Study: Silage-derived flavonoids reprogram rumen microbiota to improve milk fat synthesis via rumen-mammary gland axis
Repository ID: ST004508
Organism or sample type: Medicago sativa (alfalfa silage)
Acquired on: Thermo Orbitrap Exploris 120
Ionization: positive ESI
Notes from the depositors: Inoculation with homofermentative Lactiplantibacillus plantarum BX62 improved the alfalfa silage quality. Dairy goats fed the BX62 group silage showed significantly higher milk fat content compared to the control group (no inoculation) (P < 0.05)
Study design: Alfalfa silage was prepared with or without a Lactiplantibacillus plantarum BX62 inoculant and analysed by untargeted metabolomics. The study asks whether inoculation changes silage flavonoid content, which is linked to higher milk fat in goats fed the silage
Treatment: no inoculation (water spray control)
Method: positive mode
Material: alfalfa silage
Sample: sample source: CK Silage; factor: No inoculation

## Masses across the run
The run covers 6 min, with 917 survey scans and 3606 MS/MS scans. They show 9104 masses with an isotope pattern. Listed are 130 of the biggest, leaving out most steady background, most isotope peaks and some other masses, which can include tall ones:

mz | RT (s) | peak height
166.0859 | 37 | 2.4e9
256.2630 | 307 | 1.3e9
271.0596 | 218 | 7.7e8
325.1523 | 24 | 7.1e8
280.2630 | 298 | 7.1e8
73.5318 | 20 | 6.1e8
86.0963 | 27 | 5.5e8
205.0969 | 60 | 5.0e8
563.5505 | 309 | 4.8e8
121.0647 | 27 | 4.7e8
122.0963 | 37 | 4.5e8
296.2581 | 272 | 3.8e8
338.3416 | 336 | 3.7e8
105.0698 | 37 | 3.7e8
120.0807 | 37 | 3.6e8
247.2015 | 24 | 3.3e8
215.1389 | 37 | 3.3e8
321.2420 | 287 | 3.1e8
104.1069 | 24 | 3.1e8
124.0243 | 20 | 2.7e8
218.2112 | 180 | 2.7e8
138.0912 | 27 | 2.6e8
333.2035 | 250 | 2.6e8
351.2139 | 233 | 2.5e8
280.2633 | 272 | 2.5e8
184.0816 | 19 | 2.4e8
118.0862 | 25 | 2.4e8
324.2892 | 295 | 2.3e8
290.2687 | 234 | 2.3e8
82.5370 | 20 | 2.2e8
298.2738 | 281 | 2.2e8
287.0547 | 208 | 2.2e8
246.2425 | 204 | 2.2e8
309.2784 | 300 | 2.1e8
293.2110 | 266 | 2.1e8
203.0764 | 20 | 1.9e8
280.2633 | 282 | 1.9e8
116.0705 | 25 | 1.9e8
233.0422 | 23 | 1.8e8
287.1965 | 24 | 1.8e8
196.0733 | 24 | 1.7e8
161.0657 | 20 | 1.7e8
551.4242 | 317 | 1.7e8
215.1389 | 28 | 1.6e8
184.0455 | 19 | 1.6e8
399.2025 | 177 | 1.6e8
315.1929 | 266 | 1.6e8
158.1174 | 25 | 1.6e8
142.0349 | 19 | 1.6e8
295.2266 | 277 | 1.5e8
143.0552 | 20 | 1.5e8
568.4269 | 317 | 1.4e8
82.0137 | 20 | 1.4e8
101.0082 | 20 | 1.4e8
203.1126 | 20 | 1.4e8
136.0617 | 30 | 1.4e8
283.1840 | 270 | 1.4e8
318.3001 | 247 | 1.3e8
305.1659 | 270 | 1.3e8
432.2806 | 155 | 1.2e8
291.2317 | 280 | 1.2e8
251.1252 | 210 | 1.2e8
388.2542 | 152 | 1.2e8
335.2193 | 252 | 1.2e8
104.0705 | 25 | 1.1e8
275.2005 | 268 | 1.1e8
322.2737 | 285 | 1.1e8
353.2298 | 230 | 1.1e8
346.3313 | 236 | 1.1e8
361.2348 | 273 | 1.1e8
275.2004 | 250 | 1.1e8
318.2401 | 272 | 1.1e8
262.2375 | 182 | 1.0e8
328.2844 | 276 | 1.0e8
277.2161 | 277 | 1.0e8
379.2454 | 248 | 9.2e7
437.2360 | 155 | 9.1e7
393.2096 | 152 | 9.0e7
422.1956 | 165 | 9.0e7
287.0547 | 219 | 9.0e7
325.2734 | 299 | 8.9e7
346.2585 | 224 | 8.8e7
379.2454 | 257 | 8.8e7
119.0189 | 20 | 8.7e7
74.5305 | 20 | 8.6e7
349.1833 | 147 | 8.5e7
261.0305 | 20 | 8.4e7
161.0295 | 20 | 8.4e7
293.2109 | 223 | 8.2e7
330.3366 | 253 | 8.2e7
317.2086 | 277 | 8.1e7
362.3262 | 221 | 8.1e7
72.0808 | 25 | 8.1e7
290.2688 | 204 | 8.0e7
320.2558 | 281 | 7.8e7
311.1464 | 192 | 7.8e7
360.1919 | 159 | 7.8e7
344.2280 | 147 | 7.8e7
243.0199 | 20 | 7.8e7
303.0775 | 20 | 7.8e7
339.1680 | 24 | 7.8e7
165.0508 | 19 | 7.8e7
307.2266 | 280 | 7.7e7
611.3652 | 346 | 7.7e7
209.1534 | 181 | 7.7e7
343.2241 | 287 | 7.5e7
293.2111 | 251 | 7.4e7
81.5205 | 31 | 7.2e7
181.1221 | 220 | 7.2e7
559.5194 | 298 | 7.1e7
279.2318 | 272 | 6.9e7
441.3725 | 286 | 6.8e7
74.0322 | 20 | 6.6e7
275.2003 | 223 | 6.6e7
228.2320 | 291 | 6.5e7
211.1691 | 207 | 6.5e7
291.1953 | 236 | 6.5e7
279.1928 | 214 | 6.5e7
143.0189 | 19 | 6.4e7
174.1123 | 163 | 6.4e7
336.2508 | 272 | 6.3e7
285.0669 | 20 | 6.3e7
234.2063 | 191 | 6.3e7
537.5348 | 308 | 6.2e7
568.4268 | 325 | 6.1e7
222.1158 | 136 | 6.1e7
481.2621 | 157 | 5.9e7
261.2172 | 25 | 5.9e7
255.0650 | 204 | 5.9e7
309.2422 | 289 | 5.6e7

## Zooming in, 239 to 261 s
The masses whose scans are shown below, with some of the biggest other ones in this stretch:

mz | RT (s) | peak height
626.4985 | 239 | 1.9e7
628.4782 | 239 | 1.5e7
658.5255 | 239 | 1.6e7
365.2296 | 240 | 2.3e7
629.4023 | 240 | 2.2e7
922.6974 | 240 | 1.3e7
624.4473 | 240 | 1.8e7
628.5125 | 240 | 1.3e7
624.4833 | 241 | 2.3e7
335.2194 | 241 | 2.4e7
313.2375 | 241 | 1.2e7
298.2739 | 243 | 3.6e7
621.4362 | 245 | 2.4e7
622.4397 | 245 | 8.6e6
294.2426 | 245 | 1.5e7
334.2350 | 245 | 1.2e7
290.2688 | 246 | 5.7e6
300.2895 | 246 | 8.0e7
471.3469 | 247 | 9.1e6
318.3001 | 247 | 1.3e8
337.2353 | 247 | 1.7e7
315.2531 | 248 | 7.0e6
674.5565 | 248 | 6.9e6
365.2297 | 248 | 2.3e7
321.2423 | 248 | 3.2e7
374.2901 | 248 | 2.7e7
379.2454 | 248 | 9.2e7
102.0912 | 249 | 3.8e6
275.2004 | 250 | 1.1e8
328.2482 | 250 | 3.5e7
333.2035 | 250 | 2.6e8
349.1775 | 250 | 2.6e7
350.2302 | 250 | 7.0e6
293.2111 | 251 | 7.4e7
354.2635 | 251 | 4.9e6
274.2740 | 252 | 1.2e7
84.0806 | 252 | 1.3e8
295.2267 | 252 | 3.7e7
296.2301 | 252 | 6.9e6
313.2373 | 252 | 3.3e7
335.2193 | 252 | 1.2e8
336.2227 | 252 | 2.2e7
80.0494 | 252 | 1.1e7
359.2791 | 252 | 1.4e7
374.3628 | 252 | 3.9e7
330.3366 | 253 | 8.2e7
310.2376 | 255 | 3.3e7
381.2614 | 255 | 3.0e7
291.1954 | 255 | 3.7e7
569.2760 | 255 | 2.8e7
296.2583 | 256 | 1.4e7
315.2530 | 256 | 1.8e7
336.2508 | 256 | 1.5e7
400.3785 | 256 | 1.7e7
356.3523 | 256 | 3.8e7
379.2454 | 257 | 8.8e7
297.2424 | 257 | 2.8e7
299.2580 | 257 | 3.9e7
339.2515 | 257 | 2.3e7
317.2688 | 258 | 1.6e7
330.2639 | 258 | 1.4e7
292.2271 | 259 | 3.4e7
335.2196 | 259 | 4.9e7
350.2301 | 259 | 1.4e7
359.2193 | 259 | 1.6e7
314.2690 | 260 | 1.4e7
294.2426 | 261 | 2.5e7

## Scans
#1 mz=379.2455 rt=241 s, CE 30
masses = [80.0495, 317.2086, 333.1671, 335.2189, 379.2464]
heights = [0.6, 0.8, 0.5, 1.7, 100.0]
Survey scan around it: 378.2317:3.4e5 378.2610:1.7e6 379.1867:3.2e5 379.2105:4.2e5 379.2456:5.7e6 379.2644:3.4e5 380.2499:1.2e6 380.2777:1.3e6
C20H36NaO5+; most likely C20H36O5 as [M+Na]+. No structure assigned. This ion alone may not settle the call. Estimated probability 0.86.
Peaks:
317.2086 = C18H30NaO3+ (C2H6O2 lost)
335.2189 = C18H32NaO4+ (C2H4O lost)
379.2464 = precursor

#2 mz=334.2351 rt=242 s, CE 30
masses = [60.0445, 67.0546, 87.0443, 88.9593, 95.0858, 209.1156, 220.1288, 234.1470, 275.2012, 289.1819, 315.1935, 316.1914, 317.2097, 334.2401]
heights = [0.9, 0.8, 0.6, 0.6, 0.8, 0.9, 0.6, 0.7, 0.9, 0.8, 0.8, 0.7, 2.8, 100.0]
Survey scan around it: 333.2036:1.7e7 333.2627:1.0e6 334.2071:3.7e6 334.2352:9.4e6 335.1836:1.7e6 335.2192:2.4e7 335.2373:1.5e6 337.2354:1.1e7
Precursor loses NH3 to 317.2097. Fragments with one fitting formula: 95.0858 C7H11+, 87.0443 C4H7O2+, 67.0546 C5H7+, 60.0445 C2H6NO+. Ranked ion formulas (unconfirmed): C18H33NNaO3+ 0.39.

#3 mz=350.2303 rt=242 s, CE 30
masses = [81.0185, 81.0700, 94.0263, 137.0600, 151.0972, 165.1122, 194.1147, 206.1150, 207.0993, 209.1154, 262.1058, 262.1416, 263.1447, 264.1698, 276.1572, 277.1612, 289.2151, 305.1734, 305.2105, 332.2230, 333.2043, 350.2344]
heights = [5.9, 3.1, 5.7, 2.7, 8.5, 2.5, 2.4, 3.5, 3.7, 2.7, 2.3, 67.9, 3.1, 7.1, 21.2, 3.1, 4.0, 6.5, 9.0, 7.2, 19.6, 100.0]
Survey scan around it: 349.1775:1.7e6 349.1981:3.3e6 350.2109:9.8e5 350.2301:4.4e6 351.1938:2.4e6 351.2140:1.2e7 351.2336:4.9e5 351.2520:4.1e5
Precursor loses NH3 to 333.2043. Ranked ion formulas (unconfirmed): C18H33NNaO4+ 0.47.

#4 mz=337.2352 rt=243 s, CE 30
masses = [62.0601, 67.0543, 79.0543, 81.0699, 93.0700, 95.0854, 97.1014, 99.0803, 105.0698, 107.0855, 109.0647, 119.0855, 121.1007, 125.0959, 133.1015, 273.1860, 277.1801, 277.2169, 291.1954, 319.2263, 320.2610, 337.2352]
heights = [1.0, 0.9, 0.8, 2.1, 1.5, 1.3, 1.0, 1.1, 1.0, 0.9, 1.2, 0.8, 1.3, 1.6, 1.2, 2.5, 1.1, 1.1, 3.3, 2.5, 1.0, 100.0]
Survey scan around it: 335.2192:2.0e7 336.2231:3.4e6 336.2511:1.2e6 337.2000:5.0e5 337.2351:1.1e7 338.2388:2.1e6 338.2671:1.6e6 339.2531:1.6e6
Fragments with one fitting formula: 133.1015 C10H13+, 125.0959 C8H13O+, 121.1007 C9H13+, 119.0855 C9H11+, 109.0647 C7H9O+, 107.0855 C8H11+, 105.0698 C8H9+, 99.0803 C6H11O+, 97.1014 C7H13+, 95.0854 C7H11+, 93.0700 C7H9+, 81.0699 C6H9+, 79.0543 C6H7+, 67.0543 C5H7+, 62.0601 C2H8NO+.

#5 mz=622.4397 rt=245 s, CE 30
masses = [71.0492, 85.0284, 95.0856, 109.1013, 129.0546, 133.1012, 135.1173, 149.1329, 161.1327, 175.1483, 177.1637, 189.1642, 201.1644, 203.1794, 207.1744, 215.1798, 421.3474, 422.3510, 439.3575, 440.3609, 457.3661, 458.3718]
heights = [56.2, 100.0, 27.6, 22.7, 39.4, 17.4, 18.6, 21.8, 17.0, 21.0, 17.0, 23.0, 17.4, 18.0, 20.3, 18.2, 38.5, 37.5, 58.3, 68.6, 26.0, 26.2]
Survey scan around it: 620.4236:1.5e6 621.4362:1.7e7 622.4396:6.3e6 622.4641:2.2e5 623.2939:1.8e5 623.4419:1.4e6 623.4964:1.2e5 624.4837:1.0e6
C36H61O8+; most likely C36H60O8 as [M+H]+. No structure assigned. Estimated probability 0.89. Likely class: Prenol lipids. What was isolated is the M+1 isotope of that ion.

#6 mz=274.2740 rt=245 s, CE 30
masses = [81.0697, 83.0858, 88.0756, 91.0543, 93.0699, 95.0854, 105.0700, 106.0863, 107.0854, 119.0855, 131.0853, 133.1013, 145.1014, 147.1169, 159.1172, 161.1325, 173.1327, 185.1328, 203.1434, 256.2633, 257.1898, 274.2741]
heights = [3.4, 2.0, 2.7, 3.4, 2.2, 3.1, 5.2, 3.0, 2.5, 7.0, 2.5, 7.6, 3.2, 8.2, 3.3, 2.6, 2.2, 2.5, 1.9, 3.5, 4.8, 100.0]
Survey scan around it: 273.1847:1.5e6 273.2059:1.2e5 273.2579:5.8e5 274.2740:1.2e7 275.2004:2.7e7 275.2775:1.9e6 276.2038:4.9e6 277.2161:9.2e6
Composition C16H36NO2+; not identified further.

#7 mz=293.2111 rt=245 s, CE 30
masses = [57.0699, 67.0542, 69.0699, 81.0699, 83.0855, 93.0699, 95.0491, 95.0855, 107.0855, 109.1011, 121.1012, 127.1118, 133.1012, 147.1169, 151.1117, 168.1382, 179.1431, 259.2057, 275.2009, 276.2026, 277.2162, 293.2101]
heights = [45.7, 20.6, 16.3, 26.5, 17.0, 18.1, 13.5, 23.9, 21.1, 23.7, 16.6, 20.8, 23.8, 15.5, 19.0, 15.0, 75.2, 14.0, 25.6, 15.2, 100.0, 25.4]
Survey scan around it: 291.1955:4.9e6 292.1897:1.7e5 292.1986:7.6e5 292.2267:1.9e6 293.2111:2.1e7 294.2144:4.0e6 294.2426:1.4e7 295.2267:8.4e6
Composition C18H29O3+; not identified further. Estimated probability 1.00.
Peaks:
57.0699 = C4H9+
67.0542 = C5H7+
69.0699 = C5H9+
81.0699 = C6H9+
83.0855 = C6H11+
93.0699 = C7H9+
95.0491 = C6H7O+
95.0855 = C7H11+
107.0855 = C8H11+
109.1011 = C8H13+
121.1012 = C9H13+
127.1118 = C8H15O+
133.1012 = C10H13+
147.1169 = C11H15+
151.1117 = C10H15O+
179.1431 = C12H19O+
275.2009 = C18H27O2+ (H2O lost)
293.2101 = precursor

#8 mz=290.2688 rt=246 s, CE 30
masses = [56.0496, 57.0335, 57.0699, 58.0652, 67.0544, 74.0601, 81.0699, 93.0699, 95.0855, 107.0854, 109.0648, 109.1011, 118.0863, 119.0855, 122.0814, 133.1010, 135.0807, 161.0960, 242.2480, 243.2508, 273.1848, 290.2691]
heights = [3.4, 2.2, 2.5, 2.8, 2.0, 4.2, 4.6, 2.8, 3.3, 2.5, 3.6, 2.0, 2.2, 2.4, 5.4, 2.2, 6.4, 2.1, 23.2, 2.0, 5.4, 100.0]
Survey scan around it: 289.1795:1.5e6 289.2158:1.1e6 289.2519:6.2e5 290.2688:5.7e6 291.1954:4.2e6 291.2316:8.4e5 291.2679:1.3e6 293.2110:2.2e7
Best ion formula, uncertain: C16H36NO3+. Estimated probability 0.72.
Peaks:
56.0496 = C3H6N+
57.0335 = C3H5O+
57.0699 = C4H9+
58.0652 = C3H8N+
67.0544 = C5H7+
74.0601 = C3H8NO+
81.0699 = C6H9+
93.0699 = C7H9+
95.0855 = C7H11+
107.0854 = C8H11+
109.0648 = C7H9O+
109.1011 = C8H13+
118.0863 = C5H12NO2+
119.0855 = C9H11+
122.0814 = C4H12NO3+
133.1010 = C10H13+
242.2480 = C15H32NO+ (CH4O2 lost)
290.2691 = precursor

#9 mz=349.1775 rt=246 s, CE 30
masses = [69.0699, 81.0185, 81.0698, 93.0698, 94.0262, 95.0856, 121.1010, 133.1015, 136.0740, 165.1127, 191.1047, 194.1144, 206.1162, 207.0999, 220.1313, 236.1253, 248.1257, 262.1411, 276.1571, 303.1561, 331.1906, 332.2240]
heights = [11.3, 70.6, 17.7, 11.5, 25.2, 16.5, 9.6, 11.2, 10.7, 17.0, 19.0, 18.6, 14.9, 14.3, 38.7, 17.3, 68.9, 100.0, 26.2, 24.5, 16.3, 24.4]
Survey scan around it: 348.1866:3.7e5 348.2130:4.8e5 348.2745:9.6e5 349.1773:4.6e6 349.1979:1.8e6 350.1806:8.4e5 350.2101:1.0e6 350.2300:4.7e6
Composition C18H30KO4+; not identified further. This ion alone may not settle the call.

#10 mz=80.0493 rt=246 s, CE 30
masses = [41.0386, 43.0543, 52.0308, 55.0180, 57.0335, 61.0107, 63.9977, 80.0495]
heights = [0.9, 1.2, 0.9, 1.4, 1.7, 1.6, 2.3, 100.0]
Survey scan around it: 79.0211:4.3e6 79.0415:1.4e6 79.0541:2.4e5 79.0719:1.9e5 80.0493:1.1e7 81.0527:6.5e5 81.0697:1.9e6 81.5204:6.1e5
Best ion formula, uncertain: C5H6N+.

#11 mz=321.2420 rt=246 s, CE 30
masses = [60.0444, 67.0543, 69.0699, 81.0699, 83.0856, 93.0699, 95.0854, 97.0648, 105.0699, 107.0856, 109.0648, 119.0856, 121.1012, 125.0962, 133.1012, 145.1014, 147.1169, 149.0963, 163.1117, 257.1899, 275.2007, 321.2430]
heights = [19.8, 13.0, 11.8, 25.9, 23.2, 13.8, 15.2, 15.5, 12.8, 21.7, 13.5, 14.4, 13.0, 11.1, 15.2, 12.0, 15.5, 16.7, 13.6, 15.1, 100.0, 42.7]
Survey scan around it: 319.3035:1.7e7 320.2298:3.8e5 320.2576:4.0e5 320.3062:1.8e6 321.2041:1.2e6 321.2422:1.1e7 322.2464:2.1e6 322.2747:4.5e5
Tentatively the lipid FA 18:4;O ethyl ester (C20H32O3, [M+H]+). Estimated probability 0.68.
Peaks:
67.0543 = C5H7+
69.0699 = C5H9+
81.0699 = C6H9+
83.0856 = C6H11+
93.0699 = C7H9+
95.0854 = C7H11+
97.0648 = C6H9O+
105.0699 = C8H9+
107.0856 = C8H11+
109.0648 = C7H9O+
119.0856 = C9H11+
121.1012 = C9H13+
125.0962 = C8H13O+
133.1012 = C10H13+
145.1014 = C11H13+
147.1169 = C11H15+
149.0963 = C10H13O+
163.1117 = C11H15O+
257.1899 = C18H25O+
275.2007 = C18H27O2+ (C2H6O lost)
321.2430 = precursor

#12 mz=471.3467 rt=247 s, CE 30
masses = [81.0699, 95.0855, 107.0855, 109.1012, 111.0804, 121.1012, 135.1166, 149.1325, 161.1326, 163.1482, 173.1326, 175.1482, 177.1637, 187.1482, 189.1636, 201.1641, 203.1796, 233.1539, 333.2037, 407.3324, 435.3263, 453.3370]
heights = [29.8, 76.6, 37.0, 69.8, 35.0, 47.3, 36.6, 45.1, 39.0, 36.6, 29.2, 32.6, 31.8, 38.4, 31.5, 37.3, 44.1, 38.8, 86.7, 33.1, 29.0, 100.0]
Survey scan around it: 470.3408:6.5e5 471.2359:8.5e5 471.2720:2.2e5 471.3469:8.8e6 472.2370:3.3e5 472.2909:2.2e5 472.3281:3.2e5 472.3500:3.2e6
Precursor loses H2O to 453.3370, 2 H2O to 435.3263. Fragments with one fitting formula: 173.1326 C13H17+, 163.1482 C12H19+, 161.1326 C12H17+, 149.1325 C11H17+, 135.1166 C10H15+, 121.1012 C9H13+, 111.0804 C7H11O+, 109.1012 C8H13+, 107.0855 C8H11+, 95.0855 C7H11+, 81.0699 C6H9+.

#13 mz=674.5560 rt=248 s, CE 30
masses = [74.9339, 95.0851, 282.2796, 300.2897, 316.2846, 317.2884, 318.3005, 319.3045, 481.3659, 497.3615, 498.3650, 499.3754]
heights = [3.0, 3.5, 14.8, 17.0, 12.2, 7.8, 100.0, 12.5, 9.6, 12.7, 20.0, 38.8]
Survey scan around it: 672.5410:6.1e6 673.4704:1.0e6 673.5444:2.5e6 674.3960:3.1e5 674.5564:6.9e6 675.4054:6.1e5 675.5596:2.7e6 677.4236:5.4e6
Best ion formula, uncertain: C38H76NO8+. This ion alone may not settle the call. Estimated probability 0.61.
Peaks:
282.2796 = C18H36NO+
300.2897 = C18H38NO2+
316.2846 = C18H38NO3+
318.3005 = C18H40NO3+

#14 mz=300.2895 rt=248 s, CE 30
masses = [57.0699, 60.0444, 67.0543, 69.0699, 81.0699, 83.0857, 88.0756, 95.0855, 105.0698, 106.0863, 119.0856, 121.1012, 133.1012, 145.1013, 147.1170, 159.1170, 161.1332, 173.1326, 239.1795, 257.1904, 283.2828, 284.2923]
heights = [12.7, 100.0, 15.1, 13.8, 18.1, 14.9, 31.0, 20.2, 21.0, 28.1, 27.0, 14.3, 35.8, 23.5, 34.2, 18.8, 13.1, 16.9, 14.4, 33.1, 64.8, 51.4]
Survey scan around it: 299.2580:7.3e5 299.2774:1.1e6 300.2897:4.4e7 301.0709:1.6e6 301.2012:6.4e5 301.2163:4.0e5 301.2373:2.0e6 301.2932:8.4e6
Best ion formula, uncertain: C18H38NO2+. Estimated probability 0.84.
Peaks:
57.0699 = C4H9+
60.0444 = C2H6NO+
67.0543 = C5H7+
69.0699 = C5H9+
81.0699 = C6H9+
83.0857 = C6H11+
88.0756 = C4H10NO+
95.0855 = C7H11+
105.0698 = C8H9+
106.0863 = C4H12NO2+
119.0856 = C9H11+
121.1012 = C9H13+
133.1012 = C10H13+
147.1170 = C11H15+
161.1332 = C12H17+

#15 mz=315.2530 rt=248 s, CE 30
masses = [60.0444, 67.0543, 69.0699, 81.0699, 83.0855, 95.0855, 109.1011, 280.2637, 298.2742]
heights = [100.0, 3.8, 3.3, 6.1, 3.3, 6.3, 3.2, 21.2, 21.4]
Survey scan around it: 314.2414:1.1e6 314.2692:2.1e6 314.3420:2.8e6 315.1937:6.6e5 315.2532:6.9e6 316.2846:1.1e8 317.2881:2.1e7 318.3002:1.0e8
Composition C18H35O4+; not identified further. This ion alone may not settle the call. Some main peaks are unassigned, so the spectrum may be mixed.

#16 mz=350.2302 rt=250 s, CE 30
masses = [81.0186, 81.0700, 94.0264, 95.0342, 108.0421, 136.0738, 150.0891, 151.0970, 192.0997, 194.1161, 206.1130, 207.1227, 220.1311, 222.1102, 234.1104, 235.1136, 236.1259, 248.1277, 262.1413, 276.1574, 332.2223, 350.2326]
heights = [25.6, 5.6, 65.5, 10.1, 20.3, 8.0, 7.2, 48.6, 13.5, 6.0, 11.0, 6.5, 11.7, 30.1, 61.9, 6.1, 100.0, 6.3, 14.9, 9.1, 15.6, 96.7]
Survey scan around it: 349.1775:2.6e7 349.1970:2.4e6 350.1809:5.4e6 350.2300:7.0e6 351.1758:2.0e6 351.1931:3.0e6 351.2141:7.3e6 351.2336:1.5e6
Fragments with one fitting formula: 81.0700 C6H9+. Ranked ion formulas (unconfirmed): C18H33NNaO4+ 0.45.

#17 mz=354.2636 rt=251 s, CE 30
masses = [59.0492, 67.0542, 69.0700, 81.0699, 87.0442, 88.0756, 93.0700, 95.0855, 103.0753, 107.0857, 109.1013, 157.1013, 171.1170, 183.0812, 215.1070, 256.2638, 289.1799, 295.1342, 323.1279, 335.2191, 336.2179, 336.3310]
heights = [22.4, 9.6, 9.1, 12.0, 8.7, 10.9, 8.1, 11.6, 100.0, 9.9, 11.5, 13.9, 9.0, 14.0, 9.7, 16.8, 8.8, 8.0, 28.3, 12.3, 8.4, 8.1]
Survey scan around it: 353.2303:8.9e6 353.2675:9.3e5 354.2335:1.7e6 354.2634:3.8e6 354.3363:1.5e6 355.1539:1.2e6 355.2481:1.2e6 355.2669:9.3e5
C20H36NO4+; most likely C20H32O4 as [M+NH4]+. No structure assigned. Estimated probability 0.90. The spectrum may be mixed.
Peaks:
59.0492 = C3H7O+
67.0542 = C5H7+
69.0700 = C5H9+
81.0699 = C6H9+
87.0442 = C4H7O2+
93.0700 = C7H9+
95.0855 = C7H11+
103.0753 = C5H11O2+
107.0857 = C8H11+
109.1013 = C8H13+
157.1013 = C12H13+
171.1170 = C13H15+
183.0812 = C13H11O+
256.2638 = C16H34NO+ (C4H2O3 lost)

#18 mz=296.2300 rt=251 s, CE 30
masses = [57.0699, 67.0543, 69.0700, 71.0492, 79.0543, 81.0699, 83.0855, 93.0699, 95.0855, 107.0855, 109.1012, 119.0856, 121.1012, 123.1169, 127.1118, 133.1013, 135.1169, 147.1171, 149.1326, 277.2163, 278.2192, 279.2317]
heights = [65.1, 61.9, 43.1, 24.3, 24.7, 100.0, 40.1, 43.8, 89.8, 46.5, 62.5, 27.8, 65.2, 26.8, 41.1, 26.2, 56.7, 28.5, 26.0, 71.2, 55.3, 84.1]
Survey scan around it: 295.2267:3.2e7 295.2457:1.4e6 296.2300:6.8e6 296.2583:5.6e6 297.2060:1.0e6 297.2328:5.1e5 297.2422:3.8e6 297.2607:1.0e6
Composition C18H31O3+; not identified further. What was isolated is the M+1 isotope of that ion. Estimated probability 0.98.

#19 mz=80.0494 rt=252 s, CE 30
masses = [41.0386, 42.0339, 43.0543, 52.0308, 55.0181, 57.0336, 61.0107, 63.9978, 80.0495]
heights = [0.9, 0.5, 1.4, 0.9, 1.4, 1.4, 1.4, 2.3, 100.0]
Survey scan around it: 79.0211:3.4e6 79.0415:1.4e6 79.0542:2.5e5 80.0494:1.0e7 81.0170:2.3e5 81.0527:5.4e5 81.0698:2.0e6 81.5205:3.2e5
Best ion formula, uncertain: C5H6N+.

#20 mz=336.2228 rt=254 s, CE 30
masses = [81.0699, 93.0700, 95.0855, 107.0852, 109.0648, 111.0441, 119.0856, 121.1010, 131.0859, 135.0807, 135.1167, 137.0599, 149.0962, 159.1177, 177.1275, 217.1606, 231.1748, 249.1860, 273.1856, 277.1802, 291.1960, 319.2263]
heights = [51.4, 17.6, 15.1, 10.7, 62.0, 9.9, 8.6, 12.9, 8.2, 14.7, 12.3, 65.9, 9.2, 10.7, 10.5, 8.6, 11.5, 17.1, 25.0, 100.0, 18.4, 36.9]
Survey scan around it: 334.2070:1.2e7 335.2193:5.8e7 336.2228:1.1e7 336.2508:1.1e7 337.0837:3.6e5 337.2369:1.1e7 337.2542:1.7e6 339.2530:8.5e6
Best ion formula, uncertain: C18H32NaO4+. What was isolated is the M+1 isotope of that ion. Estimated probability 0.76.

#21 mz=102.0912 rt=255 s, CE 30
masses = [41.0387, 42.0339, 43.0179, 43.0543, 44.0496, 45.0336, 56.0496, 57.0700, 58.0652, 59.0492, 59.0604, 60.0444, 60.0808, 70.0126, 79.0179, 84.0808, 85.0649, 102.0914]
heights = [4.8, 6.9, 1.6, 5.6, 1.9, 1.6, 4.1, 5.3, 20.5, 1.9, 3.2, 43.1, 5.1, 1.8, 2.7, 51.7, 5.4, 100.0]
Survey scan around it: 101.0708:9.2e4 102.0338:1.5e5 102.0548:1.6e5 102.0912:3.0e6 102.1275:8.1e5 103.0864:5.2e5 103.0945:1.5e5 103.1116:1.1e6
Composition C5H12NO+; not identified further. Estimated probability 1.00.
Peaks:
41.0387 = C3H5+ (C2H7NO lost)
42.0339 = C2H4N+ (C3H8O lost)
43.0543 = C3H7+ (C2H5NO lost)
56.0496 = C3H6N+ (C2H6O lost)
57.0700 = C4H9+ (CH3NO lost)
58.0652 = C3H8N+ (C2H4O lost)
60.0444 = C2H6NO+ (C3H6 lost)
60.0808 = C3H10N+ (C2H2O lost)
84.0808 = C5H10N+ (H2O lost)
85.0649 = C5H9O+ (NH3 lost)
102.0914 = precursor

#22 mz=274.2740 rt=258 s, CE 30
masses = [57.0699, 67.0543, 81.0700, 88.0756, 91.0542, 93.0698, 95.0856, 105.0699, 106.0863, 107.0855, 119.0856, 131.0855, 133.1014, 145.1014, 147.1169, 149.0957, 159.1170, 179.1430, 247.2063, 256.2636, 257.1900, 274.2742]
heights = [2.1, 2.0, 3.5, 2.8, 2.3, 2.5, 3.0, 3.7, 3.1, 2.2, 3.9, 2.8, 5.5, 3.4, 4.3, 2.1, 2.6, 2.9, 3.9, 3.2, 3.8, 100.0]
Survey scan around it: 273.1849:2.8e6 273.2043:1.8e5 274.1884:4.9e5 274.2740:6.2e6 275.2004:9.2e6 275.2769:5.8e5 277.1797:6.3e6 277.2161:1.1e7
Composition C16H36NO2+; not identified further.

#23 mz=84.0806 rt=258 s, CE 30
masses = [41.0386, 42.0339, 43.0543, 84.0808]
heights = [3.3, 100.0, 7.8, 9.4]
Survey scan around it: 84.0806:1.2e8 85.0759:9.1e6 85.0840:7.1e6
Composition C5H10N+; not identified further. Estimated probability 0.99. Likely class: Organonitrogen compounds.
Peaks:
42.0339 = C2H4N+ (C3H6 lost)
43.0543 = C3H7+ (C2H3N lost)
84.0808 = precursor

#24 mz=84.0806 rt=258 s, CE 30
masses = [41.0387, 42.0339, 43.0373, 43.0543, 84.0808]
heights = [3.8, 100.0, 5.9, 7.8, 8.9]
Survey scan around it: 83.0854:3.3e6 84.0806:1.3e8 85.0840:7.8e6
Composition C5H10N+; not identified further. Estimated probability 0.99. Likely class: Organonitrogen compounds.
Peaks:
42.0339 = C2H4N+ (C3H6 lost)
43.0543 = C3H7+ (C2H3N lost)
84.0808 = precursor

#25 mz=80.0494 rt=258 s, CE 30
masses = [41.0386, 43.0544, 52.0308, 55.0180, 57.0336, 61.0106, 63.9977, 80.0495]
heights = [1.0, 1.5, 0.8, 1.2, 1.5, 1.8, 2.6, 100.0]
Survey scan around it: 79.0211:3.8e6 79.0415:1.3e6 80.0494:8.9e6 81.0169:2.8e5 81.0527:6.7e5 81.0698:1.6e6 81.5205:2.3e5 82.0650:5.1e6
Best ion formula, uncertain: C5H6N+.

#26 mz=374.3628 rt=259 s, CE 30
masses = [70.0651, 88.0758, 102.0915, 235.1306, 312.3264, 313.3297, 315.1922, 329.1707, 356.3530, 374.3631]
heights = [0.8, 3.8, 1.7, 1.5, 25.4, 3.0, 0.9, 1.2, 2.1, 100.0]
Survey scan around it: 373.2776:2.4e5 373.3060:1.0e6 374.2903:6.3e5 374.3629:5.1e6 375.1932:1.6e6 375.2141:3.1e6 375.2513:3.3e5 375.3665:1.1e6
[M+H]+ of C22H47NO3; a weak lead is 2-[hexadecyl-[2-(2-hydroxyethoxy)ethyl]amino]ethanol, CCCCCCCCCCCCCCCCN(CCO)CCOCCO or something close to it. Estimated probability 0.60.
Peaks:
88.0758 = C4H10NO+
102.0915 = C5H12NO+
312.3264 = C20H42NO+ (C2H6O2 lost)
356.3530 = C22H46NO2+ (H2O lost)
374.3631 = precursor

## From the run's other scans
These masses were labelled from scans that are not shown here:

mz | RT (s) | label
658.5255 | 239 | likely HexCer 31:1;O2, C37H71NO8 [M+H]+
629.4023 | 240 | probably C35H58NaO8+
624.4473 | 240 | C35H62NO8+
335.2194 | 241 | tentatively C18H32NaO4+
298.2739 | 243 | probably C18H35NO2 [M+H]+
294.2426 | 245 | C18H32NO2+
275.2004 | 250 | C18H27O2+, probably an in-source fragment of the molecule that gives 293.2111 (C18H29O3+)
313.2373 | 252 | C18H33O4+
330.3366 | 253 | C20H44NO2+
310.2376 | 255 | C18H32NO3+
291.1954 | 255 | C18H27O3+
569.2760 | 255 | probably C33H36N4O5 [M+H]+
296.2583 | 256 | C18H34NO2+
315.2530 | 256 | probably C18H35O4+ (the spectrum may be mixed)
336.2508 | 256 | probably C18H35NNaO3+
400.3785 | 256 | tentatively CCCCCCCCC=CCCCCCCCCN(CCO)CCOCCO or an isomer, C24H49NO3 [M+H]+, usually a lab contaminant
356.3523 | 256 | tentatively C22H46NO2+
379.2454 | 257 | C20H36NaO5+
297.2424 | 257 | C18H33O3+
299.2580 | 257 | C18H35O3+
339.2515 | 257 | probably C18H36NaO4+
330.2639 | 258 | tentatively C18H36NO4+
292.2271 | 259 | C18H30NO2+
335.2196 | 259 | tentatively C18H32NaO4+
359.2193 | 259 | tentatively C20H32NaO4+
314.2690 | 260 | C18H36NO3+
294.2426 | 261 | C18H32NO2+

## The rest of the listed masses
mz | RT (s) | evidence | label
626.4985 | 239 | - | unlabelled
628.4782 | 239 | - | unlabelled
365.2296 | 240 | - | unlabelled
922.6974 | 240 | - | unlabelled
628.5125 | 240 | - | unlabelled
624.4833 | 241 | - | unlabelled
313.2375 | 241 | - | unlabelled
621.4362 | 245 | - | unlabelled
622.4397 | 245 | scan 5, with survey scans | probably an isotope peak of 621.4362
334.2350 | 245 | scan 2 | unlabelled
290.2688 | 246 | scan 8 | tentatively C16H36NO3+
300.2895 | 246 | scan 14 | tentatively C18H38NO2+
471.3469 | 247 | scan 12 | unlabelled
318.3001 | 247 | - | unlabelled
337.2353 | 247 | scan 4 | unlabelled
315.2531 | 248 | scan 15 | probably C18H35O4+ (the spectrum may be mixed)
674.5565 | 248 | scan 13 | tentatively C38H76NO8+
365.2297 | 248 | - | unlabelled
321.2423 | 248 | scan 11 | tentatively FA 18:4;O ethyl ester, C20H32O3 [M+H]+
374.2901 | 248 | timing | probably [M+NH4]+ of the molecule that gives 379.2454 (C20H36O5)
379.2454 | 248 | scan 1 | probably C20H36O5 [M+Na]+
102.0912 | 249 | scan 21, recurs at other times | C5H12NO+ (perhaps background, or a peak's tail)
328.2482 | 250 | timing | probably [M+NH4]+ of the molecule that gives 349.1775 (C18H30O4)
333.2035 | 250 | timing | probably [M+Na]+ of the molecule that gives 349.1775 (C18H30O4)
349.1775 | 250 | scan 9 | probably C18H30KO4+, which with 333.2035 and 328.2482 fits [M+K]+ of C18H30O4
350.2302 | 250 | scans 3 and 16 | unlabelled
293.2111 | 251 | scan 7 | C18H29O3+
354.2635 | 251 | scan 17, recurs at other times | probably C20H32O4 [M+NH4]+ (the spectrum may be mixed) (perhaps background, or a peak's tail)
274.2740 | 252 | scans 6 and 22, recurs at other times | probably C16H36NO2+ (perhaps background, or a peak's tail)
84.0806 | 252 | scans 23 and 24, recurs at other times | C5H10N+ (perhaps background, or a peak's tail)
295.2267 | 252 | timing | probably [M+H-H2O]+ of the molecule that gives 313.2373 (C18H32O4)
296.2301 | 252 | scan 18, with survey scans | probably an isotope peak of 295.2267
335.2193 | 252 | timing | probably [M+Na]+ of the molecule that gives 313.2373 (C18H32O4)
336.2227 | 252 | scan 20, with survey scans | probably an isotope peak of 335.2193
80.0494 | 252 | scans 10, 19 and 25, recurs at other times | tentatively C5H6N+ (perhaps background, or a peak's tail)
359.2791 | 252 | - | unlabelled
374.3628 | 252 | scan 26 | tentatively 2-[hexadecyl-[2-(2-hydroxyethoxy)ethyl]amino]ethanol or an isomer, C22H47NO3 [M+H]+, usually a lab contaminant
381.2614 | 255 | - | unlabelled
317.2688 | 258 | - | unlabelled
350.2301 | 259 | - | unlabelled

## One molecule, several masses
- At 248 s, 2 masses probably come from one molecule, C20H36O5: 379.2454 [M+Na]+ and 374.2901 [M+NH4]+.
- At 250 s, 3 masses probably come from one molecule, C18H30O4: 349.1775 [M+K]+, 333.2035 [M+Na]+ and 328.2482 [M+NH4]+.
- At 252 s, 3 masses probably come from one molecule, C18H32O4: 313.2373 [M+H]+, 335.2193 [M+Na]+ and 295.2267 [M+H-H2O]+.